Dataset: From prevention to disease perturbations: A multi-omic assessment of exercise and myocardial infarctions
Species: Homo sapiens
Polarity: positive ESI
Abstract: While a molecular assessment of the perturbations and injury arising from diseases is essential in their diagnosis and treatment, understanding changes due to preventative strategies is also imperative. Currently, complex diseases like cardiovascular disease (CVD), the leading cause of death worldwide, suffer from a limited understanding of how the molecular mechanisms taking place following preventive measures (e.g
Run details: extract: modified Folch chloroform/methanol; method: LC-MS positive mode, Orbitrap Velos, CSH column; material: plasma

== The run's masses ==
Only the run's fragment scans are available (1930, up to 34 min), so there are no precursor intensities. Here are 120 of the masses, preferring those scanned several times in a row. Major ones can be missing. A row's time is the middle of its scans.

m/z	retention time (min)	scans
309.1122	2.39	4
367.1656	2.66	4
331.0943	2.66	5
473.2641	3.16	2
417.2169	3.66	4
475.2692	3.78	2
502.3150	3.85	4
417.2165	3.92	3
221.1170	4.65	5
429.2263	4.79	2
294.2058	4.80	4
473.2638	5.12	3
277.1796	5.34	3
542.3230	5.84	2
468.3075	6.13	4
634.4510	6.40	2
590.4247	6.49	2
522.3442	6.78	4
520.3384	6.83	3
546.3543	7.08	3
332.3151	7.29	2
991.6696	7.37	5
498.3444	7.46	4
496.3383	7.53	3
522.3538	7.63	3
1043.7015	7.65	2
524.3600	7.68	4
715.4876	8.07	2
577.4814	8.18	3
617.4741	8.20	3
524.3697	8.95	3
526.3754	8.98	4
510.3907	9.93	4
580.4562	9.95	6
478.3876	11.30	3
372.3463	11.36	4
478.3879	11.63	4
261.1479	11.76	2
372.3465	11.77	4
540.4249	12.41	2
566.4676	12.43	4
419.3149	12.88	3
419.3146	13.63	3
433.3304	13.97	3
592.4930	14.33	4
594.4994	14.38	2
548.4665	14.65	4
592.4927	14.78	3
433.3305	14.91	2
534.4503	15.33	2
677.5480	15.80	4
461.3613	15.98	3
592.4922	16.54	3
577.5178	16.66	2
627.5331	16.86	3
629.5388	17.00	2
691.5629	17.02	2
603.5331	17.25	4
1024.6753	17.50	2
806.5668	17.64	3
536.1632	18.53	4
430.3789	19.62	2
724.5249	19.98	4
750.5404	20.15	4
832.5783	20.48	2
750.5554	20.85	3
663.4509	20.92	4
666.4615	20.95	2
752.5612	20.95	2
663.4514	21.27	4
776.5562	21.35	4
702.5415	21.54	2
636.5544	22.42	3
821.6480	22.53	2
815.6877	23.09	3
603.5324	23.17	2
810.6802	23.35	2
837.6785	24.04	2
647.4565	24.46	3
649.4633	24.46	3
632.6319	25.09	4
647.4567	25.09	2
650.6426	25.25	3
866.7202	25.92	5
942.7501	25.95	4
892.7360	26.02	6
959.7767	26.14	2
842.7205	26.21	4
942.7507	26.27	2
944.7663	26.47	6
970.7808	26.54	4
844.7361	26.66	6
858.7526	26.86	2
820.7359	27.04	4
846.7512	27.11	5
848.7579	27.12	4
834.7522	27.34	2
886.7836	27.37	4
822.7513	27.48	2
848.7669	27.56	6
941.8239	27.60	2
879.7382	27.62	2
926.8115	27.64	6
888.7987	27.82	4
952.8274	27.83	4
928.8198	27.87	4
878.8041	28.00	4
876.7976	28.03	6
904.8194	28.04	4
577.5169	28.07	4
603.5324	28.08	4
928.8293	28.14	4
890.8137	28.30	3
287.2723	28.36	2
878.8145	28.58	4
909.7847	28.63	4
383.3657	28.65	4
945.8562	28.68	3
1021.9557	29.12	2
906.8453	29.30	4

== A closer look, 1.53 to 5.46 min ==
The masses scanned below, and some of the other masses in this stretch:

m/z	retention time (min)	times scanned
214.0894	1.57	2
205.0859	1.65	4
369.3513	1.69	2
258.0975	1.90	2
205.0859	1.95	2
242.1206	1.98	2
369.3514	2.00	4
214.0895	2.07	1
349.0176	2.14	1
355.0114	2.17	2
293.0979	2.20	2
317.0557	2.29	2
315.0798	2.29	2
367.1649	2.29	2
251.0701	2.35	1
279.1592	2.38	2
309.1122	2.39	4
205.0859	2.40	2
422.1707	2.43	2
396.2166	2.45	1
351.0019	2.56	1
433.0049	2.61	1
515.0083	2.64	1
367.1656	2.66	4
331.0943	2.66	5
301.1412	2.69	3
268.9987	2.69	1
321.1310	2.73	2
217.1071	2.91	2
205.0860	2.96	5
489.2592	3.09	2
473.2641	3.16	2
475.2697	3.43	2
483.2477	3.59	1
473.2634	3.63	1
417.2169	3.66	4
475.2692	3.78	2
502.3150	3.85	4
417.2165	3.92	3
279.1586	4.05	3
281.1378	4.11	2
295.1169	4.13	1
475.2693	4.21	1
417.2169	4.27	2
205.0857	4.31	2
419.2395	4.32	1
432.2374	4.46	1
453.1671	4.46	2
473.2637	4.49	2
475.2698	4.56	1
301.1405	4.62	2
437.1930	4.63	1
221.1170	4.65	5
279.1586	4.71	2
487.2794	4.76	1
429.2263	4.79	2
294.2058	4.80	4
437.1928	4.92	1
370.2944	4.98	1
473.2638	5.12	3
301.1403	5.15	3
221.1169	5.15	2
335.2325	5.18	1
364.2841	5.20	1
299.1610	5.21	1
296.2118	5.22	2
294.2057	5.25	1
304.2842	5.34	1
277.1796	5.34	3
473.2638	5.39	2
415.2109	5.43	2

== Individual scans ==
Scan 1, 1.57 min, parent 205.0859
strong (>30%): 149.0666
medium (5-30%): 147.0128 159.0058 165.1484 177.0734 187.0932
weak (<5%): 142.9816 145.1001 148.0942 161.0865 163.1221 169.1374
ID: Ion formula probably C12H13O3+. This scan alone may not settle the call. Some main peaks are unassigned, so the spectrum may be mixed.

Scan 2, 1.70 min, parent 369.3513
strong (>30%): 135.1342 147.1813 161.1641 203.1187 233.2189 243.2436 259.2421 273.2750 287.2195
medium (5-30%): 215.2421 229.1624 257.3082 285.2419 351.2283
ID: Composition C27H45+; not identified further. This scan alone may not settle the call. Some main peaks are unassigned, so the spectrum may be mixed.

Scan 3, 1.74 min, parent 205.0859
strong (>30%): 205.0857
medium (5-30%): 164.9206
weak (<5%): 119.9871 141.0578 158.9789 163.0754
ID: Ion formula probably C12H13O3+. This scan alone may not settle the call.

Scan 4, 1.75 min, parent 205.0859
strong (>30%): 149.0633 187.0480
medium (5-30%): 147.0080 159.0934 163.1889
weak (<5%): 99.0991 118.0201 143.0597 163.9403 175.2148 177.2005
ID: Ion formula probably C12H13O3+. This scan alone may not settle the call. Some main peaks are unassigned, so the spectrum may be mixed.

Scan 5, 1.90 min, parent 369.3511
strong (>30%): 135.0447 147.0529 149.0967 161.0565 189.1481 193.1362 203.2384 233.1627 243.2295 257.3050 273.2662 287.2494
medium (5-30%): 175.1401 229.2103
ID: Composition C27H45+; not identified further. This scan alone may not settle the call. Some main peaks are unassigned, so the spectrum may be mixed.

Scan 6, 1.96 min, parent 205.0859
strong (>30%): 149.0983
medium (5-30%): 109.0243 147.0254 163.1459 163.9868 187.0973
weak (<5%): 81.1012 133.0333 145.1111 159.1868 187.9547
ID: Ion formula probably C12H13O3+. This scan alone may not settle the call. Some main peaks are unassigned, so the spectrum may be mixed.

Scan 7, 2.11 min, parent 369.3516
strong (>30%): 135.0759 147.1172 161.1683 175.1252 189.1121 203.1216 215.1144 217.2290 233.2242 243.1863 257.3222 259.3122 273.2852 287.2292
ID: Composition C27H45+; not identified further. This scan alone may not settle the call. Some main peaks are unassigned, so the spectrum may be mixed.

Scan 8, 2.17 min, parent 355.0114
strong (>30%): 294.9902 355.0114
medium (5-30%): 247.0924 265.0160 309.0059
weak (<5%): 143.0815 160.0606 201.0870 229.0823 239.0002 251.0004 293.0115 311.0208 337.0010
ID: Mass differences fit CH2O2 to 309.0059, C2H4O2 to 294.9902. By mass alone: 143.0815 C6H11N2O2+.

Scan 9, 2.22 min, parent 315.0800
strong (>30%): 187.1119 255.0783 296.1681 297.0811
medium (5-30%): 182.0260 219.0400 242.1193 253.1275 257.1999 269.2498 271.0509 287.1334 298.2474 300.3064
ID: Ion formula probably C10H16N2NaO8+. This ion alone may not settle the call. Some main peaks are unassigned, so the spectrum may be mixed.

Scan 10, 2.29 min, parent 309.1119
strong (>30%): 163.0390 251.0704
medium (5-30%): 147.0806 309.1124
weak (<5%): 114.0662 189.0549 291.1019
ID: Likely formula C19H16O4 ([M+H]+, ion C19H17O4+). Class: Coumarins and derivatives.
Peaks:
309.1124 C19H17O4+ precursor
251.0704 C16H11O3+ (loss of C3H6O)
163.0390 C9H7O3+ (loss of C10H10O)
147.0806 C10H11O+ (loss of C9H6O3)

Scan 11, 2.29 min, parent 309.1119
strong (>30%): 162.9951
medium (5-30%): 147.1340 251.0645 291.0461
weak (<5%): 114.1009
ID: Composition C19H17O4+; not identified further. This scan alone may not settle the call. Some main peaks are unassigned, so the spectrum may be mixed.

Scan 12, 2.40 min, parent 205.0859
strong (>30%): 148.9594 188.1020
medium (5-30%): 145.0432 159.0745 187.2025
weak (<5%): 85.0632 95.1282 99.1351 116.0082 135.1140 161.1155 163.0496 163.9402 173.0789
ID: Ion formula probably C12H13O3+. This scan alone may not settle the call. Some main peaks are unassigned, so the spectrum may be mixed.

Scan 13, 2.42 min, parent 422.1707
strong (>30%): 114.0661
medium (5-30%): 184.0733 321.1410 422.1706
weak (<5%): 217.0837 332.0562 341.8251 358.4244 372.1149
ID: By mass alone: 114.0661 C4H8N3O+. Tentative formulas, best first: C18H29N3NaO5S+, score 0.15.

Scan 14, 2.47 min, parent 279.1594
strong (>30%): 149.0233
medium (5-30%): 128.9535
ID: Likely formula C16H22O4 ([M+H]+, ion C16H23O4+). Class: Benzene and substituted derivatives.
Peaks:
149.0233 C8H5O3+ (loss of C8H18O)

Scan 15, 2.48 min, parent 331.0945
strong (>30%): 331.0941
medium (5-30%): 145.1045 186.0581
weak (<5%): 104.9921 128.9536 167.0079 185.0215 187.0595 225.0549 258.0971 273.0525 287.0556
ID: Composition C19H16NaO4+; not identified further. This ion alone may not settle the call.

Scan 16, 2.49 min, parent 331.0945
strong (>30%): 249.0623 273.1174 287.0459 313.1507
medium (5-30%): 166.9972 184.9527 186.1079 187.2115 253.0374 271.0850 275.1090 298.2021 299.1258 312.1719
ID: Composition C19H16NaO4+; not identified further. This ion alone may not settle the call. Some main peaks are unassigned, so the spectrum may be mixed.

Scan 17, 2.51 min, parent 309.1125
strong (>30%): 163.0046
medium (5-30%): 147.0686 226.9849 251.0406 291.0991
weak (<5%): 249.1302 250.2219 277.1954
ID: Composition C19H17O4+; not identified further. This scan alone may not settle the call. Some main peaks are unassigned, so the spectrum may be mixed.

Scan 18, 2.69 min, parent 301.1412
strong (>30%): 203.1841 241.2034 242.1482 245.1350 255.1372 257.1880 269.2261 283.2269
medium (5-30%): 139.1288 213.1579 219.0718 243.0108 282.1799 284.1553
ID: Composition C16H22NaO4+; not identified further. This ion alone may not settle the call. Some main peaks are unassigned, so the spectrum may be mixed.

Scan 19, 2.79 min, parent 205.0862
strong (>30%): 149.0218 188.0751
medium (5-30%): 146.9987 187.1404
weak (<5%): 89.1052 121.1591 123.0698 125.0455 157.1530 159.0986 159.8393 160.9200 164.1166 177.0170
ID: Ion formula probably C12H13O3+. This scan alone may not settle the call. Some main peaks are unassigned, so the spectrum may be mixed.

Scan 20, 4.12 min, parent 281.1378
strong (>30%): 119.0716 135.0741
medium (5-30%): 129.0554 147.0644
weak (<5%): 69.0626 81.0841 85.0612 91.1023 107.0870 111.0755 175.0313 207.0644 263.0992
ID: Composition C15H21O5+; not identified further. This scan alone may not settle the call. Some main peaks are unassigned, so the spectrum may be mixed.

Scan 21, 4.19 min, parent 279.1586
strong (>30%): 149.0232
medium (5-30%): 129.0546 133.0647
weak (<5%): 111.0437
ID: Likely formula C16H22O4 ([M+H]+, ion C16H23O4+).
Chance of each structure for C16H22O4 [M+H]+:
Diisobutyl phthalate, CC(C)COC(=O)c1ccccc1C(=O)OCC(C)C (0.27)
Dibutyl phthalate, CCCCOC(=O)c1ccccc1C(=O)OCCCC (0.07)
Octyl hydrogen phthalate, CCCCCCCCOC(=O)c1ccccc1C(=O)O (0.05)
other (0.61)
Peaks:
149.0232 C8H5O3+ (loss of C8H18O)
133.0647 C9H9O+ (loss of C7H14O3)
129.0546 C6H9O3+ (loss of C10H14O)

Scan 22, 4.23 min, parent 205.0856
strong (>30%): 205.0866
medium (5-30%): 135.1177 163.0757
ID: Ion formula probably C12H13O3+. This scan alone may not settle the call.
Peaks:
205.0866 C12H13O3+ precursor
163.0757 C10H11O2+ (loss of C2H2O)

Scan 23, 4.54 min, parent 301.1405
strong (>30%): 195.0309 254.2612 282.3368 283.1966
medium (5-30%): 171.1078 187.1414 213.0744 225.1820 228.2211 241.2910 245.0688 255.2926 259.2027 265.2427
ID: Ion formula probably C16H22NaO4+. This scan alone may not settle the call.

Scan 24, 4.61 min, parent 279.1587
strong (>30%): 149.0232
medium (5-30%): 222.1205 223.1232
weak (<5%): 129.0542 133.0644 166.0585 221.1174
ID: Likely formula C16H22O4 ([M+H]+, ion C16H23O4+).
Chance of each structure for C16H22O4 [M+H]+:
Dibutyl phthalate, CCCCOC(=O)c1ccccc1C(=O)OCCCC (0.29)
Diisobutyl phthalate, CC(C)COC(=O)c1ccccc1C(=O)OCC(C)C (0.05)
Octyl hydrogen phthalate, CCCCCCCCOC(=O)c1ccccc1C(=O)O (0.04)
other (0.62)
Peaks:
149.0232 C8H5O3+ (loss of C8H18O)

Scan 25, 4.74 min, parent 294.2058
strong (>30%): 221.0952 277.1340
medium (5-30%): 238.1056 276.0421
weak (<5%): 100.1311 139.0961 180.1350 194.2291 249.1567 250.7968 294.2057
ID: Ion formula probably C17H28NO3+. Some main peaks are unassigned, so the spectrum may be mixed.

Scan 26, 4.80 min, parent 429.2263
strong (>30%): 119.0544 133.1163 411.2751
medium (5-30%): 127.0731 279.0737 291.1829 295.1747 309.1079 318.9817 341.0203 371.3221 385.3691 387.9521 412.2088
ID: Composition C25H33O6+; not identified further. This scan alone may not settle the call. Some main peaks are unassigned, so the spectrum may be mixed.

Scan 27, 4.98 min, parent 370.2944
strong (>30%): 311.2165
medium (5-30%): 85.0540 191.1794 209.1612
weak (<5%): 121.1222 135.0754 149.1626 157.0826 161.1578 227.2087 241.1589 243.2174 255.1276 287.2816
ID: Ion formula probably C21H40NO4+. Some main peaks are unassigned, so the spectrum may be mixed.

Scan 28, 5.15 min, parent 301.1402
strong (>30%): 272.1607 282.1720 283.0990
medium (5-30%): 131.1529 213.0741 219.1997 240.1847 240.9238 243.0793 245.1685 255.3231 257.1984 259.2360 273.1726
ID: Ion formula probably C16H22NaO4+. This ion alone may not settle the call.

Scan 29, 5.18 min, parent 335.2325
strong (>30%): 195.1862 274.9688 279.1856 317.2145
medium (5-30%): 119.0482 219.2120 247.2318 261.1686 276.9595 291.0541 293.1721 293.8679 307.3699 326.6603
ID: Ion formula probably C19H31N2O3+. This scan alone may not settle the call. Some main peaks are unassigned, so the spectrum may be mixed.

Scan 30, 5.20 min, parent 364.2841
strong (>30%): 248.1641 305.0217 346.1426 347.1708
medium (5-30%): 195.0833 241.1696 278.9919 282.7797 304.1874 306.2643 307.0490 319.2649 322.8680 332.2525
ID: Composition C22H38NO3+; not identified further. This scan alone may not settle the call. Some main peaks are unassigned, so the spectrum may be mixed.

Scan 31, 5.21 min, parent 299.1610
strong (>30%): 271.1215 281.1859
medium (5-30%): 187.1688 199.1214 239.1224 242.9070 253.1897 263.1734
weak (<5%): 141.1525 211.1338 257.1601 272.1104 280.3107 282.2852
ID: Composition C17H24NaO3+; not identified further. This ion alone may not settle the call. Some main peaks are unassigned, so the spectrum may be mixed.

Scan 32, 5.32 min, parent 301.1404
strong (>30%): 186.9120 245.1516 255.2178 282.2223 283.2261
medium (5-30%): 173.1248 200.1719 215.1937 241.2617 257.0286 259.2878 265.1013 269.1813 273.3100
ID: Ion formula probably C16H22NaO4+.

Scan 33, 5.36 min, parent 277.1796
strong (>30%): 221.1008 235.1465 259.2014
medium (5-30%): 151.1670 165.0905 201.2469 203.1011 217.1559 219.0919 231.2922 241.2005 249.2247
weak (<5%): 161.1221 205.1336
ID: Composition C17H25O3+; not identified further. This scan alone may not settle the call. Some main peaks are unassigned, so the spectrum may be mixed.

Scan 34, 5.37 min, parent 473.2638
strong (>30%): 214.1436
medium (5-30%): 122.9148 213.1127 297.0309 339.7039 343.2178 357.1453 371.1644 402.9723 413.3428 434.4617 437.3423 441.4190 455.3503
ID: Ion formula probably C26H37N2O6+. This scan alone may not settle the call.
Peaks:
357.1453 C19H21N2O5+ (loss of C7H16O)
214.1436 C11H20NO3+
213.1127 C11H17O4+

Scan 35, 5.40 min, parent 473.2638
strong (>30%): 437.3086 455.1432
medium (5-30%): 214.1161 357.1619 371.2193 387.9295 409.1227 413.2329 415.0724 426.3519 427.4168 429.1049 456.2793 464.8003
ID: Ion formula probably C26H37N2O6+. This scan alone may not settle the call. Some main peaks are unassigned, so the spectrum may be mixed.

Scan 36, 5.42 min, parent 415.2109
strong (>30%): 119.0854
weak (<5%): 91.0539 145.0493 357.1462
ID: Ion formula probably C24H31O6+.
Chance of each structure for C24H32O7 [M+H-H2O]+:
Schizandrin, COc1cc2c(c(OC)c1OC)-c1c(cc(OC)c(OC)c1OC)CC(C)(O)C(C)C2 (0.27)
other (0.73)
Peaks:
119.0854 C9H11+

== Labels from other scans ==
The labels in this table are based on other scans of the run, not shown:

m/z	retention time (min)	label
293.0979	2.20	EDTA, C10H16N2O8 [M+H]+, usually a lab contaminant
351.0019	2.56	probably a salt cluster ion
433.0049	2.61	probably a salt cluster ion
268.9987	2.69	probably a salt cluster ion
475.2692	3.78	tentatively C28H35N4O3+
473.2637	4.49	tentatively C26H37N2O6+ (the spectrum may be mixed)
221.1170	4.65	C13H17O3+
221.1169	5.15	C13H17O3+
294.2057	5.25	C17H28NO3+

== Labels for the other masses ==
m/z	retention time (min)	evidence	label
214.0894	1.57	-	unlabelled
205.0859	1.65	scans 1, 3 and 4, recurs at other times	tentatively C12H13O3+ (the spectrum may be mixed) (perhaps background, or a peak's tail)
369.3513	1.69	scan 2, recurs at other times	probably C27H45+ (the spectrum may be mixed) (perhaps background, or a peak's tail)
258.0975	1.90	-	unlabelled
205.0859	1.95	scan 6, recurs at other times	tentatively C12H13O3+ (the spectrum may be mixed) (perhaps background, or a peak's tail)
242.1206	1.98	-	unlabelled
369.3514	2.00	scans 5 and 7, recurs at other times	probably C27H45+ (the spectrum may be mixed) (perhaps background, or a peak's tail)
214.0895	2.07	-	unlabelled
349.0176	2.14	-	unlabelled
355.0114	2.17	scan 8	unlabelled
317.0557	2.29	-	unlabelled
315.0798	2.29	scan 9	tentatively C10H16N2NaO8+ (the spectrum may be mixed)
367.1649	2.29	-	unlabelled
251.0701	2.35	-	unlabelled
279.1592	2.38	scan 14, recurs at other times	probably C16H22O4 [M+H]+ (perhaps background, or a peak's tail)
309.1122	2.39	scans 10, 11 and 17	probably C19H16O4 [M+H]+
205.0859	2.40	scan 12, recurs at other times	tentatively C12H13O3+ (the spectrum may be mixed) (perhaps background, or a peak's tail)
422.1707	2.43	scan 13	unlabelled
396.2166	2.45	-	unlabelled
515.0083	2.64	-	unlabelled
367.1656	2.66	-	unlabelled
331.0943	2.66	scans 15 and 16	probably C19H16NaO4+
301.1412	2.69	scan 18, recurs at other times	probably C16H22NaO4+ (the spectrum may be mixed) (perhaps background, or a peak's tail)
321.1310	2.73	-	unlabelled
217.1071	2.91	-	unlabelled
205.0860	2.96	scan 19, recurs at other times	tentatively C12H13O3+ (the spectrum may be mixed) (perhaps background, or a peak's tail)
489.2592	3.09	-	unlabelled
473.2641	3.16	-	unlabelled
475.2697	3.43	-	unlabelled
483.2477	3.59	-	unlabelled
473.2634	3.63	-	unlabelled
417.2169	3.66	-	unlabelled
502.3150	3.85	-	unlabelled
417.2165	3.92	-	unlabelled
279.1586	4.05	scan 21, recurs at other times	probably C16H22O4 [M+H]+ (perhaps background, or a peak's tail)
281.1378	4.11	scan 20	probably C15H21O5+ (the spectrum may be mixed)
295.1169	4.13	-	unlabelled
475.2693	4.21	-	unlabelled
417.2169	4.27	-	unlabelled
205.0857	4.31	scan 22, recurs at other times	tentatively C12H13O3+ (perhaps background, or a peak's tail)
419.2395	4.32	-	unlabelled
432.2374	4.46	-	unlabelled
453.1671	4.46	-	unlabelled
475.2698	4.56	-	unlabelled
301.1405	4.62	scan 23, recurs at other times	tentatively C16H22NaO4+ (perhaps background, or a peak's tail)
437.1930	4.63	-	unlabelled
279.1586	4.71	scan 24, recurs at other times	probably C16H22O4 [M+H]+ (perhaps background, or a peak's tail)
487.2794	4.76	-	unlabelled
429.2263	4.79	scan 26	probably C25H33O6+ (the spectrum may be mixed)
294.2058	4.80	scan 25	tentatively C17H28NO3+ (the spectrum may be mixed)
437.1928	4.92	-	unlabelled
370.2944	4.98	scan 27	tentatively C21H40NO4+ (the spectrum may be mixed)
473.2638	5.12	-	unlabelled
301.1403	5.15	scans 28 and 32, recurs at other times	tentatively C16H22NaO4+ (perhaps background, or a peak's tail)
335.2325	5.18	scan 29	tentatively C19H31N2O3+ (the spectrum may be mixed)
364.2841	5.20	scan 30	probably C22H38NO3+ (the spectrum may be mixed)
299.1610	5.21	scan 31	probably C17H24NaO3+ (the spectrum may be mixed)
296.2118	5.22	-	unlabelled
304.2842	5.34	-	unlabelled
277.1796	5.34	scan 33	probably C17H25O3+ (the spectrum may be mixed)
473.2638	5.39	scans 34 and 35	tentatively C26H37N2O6+
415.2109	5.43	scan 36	tentatively C24H31O6+